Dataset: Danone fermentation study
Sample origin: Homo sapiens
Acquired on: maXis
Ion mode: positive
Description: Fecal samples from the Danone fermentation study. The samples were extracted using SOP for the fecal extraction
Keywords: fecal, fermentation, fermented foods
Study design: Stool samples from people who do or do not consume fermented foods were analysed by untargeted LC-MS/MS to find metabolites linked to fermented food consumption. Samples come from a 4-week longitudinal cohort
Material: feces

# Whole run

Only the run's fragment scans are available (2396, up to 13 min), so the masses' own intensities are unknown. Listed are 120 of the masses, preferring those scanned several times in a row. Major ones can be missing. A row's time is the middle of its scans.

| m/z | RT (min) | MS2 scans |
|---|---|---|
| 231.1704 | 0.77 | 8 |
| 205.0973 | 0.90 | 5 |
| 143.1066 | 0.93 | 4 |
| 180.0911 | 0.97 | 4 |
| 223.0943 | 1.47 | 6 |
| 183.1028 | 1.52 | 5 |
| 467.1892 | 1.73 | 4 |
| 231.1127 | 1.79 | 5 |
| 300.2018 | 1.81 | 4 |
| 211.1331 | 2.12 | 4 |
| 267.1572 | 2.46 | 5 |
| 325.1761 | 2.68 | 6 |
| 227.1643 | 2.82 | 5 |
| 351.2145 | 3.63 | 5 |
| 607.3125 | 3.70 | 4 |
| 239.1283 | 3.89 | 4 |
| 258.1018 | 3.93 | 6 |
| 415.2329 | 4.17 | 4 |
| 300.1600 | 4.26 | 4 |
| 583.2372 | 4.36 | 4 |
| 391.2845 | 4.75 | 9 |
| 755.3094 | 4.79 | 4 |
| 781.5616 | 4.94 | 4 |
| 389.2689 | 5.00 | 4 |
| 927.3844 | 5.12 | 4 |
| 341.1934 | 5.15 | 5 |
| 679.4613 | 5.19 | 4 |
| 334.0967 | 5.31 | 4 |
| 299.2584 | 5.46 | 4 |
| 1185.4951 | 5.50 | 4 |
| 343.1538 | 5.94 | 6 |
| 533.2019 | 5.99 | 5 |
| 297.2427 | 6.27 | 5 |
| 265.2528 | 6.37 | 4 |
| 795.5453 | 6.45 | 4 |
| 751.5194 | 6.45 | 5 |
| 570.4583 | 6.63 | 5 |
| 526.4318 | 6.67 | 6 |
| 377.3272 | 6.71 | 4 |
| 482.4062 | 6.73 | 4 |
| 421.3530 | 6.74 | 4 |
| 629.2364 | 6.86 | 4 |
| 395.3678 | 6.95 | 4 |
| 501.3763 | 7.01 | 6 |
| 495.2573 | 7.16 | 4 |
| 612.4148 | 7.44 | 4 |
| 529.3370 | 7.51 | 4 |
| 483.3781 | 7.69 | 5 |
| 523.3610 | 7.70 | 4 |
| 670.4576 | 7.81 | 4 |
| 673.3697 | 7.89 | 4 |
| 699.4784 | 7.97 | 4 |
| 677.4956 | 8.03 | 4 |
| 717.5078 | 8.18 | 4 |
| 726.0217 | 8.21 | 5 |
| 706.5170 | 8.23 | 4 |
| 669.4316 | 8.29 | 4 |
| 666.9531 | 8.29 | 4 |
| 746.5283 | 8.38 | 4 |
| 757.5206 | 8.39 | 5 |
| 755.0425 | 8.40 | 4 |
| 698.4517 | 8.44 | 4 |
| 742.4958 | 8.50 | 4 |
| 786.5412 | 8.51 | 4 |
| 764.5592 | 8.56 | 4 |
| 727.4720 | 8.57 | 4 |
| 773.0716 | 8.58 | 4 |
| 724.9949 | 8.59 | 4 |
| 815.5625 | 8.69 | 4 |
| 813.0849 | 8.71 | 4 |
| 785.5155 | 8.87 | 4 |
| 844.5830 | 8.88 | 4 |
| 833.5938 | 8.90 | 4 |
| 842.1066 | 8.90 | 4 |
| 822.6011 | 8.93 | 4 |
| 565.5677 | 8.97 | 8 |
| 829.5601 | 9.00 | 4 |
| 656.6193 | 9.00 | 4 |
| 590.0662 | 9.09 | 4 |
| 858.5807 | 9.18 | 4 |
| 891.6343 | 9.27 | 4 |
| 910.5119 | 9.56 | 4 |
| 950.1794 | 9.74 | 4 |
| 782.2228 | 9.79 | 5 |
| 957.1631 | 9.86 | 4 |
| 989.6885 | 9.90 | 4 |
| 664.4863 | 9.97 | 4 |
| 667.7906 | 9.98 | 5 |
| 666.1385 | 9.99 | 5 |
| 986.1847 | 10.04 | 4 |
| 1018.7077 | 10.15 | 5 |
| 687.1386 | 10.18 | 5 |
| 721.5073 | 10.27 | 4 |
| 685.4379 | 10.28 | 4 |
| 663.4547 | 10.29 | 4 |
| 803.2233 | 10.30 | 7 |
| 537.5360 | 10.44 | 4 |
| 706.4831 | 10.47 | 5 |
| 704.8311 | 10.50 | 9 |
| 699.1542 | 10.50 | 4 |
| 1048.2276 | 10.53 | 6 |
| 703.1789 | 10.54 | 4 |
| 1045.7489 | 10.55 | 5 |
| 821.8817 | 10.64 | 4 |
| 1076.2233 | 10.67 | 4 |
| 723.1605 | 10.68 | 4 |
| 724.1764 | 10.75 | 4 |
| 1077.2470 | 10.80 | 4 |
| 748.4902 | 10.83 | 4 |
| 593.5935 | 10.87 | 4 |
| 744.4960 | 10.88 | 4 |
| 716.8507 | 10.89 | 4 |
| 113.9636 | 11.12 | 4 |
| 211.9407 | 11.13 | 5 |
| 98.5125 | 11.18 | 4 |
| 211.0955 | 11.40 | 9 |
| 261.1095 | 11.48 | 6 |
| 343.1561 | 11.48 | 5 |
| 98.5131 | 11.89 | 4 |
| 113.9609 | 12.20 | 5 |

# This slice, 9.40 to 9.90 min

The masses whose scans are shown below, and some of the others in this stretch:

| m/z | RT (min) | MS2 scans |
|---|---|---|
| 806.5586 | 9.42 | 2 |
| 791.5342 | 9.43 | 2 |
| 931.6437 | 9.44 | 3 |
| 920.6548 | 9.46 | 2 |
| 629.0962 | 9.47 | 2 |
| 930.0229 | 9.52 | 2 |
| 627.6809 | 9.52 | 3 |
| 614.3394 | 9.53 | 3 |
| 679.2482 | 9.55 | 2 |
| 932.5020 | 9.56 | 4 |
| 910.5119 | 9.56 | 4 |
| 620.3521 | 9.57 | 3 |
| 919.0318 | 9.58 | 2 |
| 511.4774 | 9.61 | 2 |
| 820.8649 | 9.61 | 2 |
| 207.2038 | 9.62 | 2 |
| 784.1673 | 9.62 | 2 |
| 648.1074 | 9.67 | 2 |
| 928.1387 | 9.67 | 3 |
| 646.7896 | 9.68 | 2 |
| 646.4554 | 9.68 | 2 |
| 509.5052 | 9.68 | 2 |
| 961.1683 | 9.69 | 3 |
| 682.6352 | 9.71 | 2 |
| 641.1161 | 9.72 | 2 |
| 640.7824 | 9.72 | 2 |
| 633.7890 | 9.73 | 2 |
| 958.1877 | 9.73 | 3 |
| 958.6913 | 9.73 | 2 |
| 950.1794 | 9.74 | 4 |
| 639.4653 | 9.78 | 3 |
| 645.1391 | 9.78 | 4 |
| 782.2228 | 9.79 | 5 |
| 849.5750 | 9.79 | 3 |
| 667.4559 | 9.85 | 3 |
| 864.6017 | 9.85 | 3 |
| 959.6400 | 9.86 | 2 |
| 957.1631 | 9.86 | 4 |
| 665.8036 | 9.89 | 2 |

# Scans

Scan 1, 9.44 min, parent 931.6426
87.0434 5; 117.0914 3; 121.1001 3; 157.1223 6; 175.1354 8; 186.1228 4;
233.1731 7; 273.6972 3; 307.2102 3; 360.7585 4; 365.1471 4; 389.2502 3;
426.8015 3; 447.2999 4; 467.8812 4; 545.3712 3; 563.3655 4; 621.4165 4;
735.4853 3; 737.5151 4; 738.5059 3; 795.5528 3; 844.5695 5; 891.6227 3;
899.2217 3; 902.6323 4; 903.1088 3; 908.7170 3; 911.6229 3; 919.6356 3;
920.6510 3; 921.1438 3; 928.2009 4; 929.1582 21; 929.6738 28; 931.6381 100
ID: By mass alone: 157.1223 C9H17O2+, 117.0914 C6H13O2+, 87.0434 C4H7O2+.

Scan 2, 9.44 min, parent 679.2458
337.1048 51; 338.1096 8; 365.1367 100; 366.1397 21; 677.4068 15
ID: Tentative composition C35H35N8O5S+. A better scan would help confirm this. Confidence 0.64.
Chance of each structure for C35H34N8O5S [M+H]+: [C-]#[N+]C(=Cc1cc2c(s1)-c1ccc(N(C)CCOC(=O)NCc3ccc(COc4nc(N)nc5nc[nH]c45)cc3)cc1C2(C)C)C(=O)OC: 11% | COC(=O)C(C#N)=Cc1cc2c(s1)-c1ccc(N(C)CCOC(=O)NCc3ccc(COc4nc(N)nc5nc[nH]c45)cc3)cc1C2(C)C: 6% | none of these: 83%

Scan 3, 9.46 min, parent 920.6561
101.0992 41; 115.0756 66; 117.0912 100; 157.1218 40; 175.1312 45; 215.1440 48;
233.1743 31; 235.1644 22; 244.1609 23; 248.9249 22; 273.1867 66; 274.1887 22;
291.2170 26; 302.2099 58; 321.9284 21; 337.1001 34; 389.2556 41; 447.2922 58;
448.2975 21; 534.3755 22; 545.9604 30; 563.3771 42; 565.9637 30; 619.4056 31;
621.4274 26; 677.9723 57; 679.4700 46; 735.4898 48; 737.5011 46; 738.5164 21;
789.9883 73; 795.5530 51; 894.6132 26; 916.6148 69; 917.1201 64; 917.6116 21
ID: By mass alone: 117.0912 C6H13O2+, 115.0756 C6H11O2+.

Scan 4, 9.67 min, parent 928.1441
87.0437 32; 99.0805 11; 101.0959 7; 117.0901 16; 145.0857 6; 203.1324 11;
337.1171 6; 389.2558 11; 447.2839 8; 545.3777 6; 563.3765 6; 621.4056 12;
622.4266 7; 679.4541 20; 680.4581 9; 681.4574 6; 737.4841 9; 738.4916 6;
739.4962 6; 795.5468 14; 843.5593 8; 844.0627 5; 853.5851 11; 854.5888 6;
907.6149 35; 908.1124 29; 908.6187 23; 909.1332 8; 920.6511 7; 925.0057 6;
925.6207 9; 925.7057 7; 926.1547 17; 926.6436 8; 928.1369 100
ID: By mass alone: 145.0857 C7H13O3+, 101.0959 C6H13O+, 99.0805 C6H11O+, 87.0437 C4H7O2+.

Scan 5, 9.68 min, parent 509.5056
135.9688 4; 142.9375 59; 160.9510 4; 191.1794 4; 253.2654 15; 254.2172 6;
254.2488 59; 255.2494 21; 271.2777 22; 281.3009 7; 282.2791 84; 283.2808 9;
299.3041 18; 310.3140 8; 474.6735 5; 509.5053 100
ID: Tentative composition C32H65N2O2+. A better scan would help confirm this.

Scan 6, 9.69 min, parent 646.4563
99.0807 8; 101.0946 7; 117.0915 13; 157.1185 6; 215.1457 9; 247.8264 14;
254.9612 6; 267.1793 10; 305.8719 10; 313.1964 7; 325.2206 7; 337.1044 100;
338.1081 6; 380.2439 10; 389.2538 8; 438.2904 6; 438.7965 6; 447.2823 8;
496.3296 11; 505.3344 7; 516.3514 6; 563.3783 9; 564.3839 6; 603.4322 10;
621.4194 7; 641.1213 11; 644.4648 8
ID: By mass alone: 117.0915 C6H13O2+, 99.0807 C6H11O+.

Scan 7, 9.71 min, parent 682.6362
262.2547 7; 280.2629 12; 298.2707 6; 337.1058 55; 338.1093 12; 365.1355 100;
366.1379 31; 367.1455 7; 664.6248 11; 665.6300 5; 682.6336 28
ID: Composition C42H84NO5+; not identified further.

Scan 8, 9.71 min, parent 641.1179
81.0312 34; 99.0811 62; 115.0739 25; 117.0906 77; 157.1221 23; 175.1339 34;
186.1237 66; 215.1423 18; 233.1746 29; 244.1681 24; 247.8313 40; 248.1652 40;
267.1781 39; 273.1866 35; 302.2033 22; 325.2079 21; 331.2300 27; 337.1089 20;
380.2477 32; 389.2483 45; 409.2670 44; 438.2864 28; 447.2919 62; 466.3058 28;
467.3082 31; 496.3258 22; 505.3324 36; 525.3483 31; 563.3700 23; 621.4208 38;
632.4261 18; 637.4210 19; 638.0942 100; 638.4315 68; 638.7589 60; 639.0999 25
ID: By mass alone: 157.1221 C9H17O2+, 117.0906 C6H13O2+.

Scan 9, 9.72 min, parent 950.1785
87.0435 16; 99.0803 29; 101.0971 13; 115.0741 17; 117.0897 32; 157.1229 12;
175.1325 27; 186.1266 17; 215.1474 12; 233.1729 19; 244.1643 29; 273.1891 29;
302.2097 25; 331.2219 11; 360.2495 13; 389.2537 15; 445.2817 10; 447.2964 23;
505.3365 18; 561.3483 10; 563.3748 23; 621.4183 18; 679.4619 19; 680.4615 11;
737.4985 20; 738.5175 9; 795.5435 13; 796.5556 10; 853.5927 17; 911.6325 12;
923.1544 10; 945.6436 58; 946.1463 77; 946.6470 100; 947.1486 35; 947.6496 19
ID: By mass alone: 99.0803 C6H11O+, 87.0435 C4H7O2+.

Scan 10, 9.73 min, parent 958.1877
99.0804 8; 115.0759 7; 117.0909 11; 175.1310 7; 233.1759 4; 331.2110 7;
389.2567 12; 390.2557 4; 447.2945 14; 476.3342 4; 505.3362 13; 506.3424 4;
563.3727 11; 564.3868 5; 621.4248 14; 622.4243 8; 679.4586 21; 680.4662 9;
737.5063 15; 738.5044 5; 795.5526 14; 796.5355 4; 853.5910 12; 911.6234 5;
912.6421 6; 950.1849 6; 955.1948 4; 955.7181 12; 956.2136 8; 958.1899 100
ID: By mass alone: 117.0909 C6H13O2+, 115.0759 C6H11O2+, 99.0804 C6H11O+.

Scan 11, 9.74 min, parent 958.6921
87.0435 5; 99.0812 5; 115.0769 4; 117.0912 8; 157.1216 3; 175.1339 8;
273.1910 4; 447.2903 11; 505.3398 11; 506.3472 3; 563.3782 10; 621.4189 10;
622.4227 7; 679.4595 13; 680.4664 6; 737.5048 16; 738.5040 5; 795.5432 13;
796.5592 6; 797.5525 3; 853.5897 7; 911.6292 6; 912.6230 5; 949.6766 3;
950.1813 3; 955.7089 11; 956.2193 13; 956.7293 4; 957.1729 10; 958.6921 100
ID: By mass alone: 117.0912 C6H13O2+, 87.0435 C4H7O2+.

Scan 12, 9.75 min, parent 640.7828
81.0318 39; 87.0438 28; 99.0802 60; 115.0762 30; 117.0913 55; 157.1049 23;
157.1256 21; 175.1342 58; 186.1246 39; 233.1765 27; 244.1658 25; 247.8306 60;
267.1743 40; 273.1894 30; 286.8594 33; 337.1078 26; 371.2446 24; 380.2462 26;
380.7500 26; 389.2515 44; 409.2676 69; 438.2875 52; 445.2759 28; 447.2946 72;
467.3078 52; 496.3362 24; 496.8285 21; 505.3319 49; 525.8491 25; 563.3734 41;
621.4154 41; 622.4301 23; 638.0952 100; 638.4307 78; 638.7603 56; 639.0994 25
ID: By mass alone: 117.0913 C6H13O2+, 99.0802 C6H11O+, 87.0438 C4H7O2+.

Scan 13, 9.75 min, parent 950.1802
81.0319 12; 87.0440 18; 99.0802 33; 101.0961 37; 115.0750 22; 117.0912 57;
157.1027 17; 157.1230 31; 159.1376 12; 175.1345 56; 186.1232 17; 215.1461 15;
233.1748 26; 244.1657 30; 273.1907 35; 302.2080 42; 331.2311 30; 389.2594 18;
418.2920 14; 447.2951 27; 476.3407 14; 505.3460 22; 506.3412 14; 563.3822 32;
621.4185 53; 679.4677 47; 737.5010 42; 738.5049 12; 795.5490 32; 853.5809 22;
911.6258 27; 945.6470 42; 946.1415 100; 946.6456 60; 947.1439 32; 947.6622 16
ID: By mass alone: 159.1376 C9H19O2+, 117.0912 C6H13O2+, 115.0750 C6H11O2+, 101.0961 C6H13O+, 99.0802 C6H11O+, 87.0440 C4H7O2+.

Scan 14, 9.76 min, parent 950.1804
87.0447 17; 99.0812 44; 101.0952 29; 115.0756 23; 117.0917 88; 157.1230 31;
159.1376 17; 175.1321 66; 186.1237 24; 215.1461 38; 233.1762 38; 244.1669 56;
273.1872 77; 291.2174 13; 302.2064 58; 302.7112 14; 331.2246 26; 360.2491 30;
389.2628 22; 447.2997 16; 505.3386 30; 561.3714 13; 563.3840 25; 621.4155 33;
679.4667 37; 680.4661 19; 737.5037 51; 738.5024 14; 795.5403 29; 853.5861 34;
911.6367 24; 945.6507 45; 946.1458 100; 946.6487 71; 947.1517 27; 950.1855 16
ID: By mass alone: 159.1376 C9H19O2+, 115.0756 C6H11O2+.

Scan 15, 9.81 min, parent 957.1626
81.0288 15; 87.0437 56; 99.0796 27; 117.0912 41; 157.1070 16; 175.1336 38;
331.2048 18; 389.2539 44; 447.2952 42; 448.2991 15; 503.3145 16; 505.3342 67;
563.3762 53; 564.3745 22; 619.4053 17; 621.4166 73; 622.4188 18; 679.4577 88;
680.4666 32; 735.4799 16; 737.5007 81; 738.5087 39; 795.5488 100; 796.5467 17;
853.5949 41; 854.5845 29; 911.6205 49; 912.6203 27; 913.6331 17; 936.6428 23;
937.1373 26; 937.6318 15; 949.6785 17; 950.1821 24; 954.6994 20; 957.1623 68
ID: By mass alone: 117.0912 C6H13O2+, 87.0437 C4H7O2+.

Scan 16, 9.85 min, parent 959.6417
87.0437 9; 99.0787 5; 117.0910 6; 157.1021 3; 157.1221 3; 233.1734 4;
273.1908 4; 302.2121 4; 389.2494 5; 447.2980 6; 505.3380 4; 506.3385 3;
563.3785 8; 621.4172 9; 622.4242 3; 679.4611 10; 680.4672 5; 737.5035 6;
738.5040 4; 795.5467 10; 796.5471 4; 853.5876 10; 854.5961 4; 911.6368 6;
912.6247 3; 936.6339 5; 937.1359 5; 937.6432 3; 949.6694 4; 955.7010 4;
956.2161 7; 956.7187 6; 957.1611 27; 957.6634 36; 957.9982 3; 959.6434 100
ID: Mass differences fit CH4S to 911.6368. By mass alone: 157.1221 C9H17O2+, 117.0910 C6H13O2+, 87.0437 C4H7O2+.

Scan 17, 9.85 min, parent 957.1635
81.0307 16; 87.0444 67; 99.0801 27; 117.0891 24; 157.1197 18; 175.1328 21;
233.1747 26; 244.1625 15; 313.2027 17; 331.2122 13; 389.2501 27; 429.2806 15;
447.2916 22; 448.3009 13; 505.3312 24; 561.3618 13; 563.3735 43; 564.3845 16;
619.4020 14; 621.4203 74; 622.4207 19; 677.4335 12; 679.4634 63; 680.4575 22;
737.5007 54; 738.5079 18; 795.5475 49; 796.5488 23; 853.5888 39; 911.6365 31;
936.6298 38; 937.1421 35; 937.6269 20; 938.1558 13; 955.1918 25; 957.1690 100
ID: By mass alone: 99.0801 C6H11O+, 87.0444 C4H7O2+.

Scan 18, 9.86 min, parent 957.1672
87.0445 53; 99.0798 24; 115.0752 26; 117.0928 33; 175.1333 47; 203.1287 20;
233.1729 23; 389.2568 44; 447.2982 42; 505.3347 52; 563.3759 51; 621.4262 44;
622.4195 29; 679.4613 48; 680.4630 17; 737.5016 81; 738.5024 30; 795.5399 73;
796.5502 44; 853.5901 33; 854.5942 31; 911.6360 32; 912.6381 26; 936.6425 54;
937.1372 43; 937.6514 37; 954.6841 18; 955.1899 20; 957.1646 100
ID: By mass alone: 115.0752 C6H11O2+, 87.0445 C4H7O2+.

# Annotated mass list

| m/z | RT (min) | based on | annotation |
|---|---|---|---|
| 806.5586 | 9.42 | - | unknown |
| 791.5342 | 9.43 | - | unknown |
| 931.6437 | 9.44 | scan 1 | unknown |
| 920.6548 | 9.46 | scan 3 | unknown |
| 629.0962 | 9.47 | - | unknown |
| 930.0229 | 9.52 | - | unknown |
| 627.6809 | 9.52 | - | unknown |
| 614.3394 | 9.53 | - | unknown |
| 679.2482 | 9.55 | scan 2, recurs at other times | tentatively C35H35N8O5S+ (perhaps background, or a peak's tail) |
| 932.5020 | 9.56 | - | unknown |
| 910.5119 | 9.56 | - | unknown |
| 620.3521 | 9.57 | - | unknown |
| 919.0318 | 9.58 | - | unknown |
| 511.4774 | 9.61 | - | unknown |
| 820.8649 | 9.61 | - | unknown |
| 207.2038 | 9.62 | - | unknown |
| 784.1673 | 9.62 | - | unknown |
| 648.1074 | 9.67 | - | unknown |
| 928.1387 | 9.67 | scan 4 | unknown |
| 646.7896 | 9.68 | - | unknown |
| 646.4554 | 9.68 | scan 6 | unknown |
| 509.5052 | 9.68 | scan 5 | tentatively C32H65N2O2+ |
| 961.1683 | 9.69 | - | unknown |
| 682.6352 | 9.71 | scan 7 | probably C42H84NO5+ |
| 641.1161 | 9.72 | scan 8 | unknown |
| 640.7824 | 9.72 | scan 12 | unknown |
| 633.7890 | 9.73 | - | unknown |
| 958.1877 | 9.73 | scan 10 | unknown |
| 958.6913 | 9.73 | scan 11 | unknown |
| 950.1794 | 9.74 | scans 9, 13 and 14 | unknown |
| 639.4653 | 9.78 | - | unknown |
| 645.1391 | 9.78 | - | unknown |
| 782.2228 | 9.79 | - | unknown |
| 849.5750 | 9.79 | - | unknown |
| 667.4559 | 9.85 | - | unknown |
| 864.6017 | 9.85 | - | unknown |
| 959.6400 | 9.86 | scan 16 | unknown |
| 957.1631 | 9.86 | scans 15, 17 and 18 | unknown |
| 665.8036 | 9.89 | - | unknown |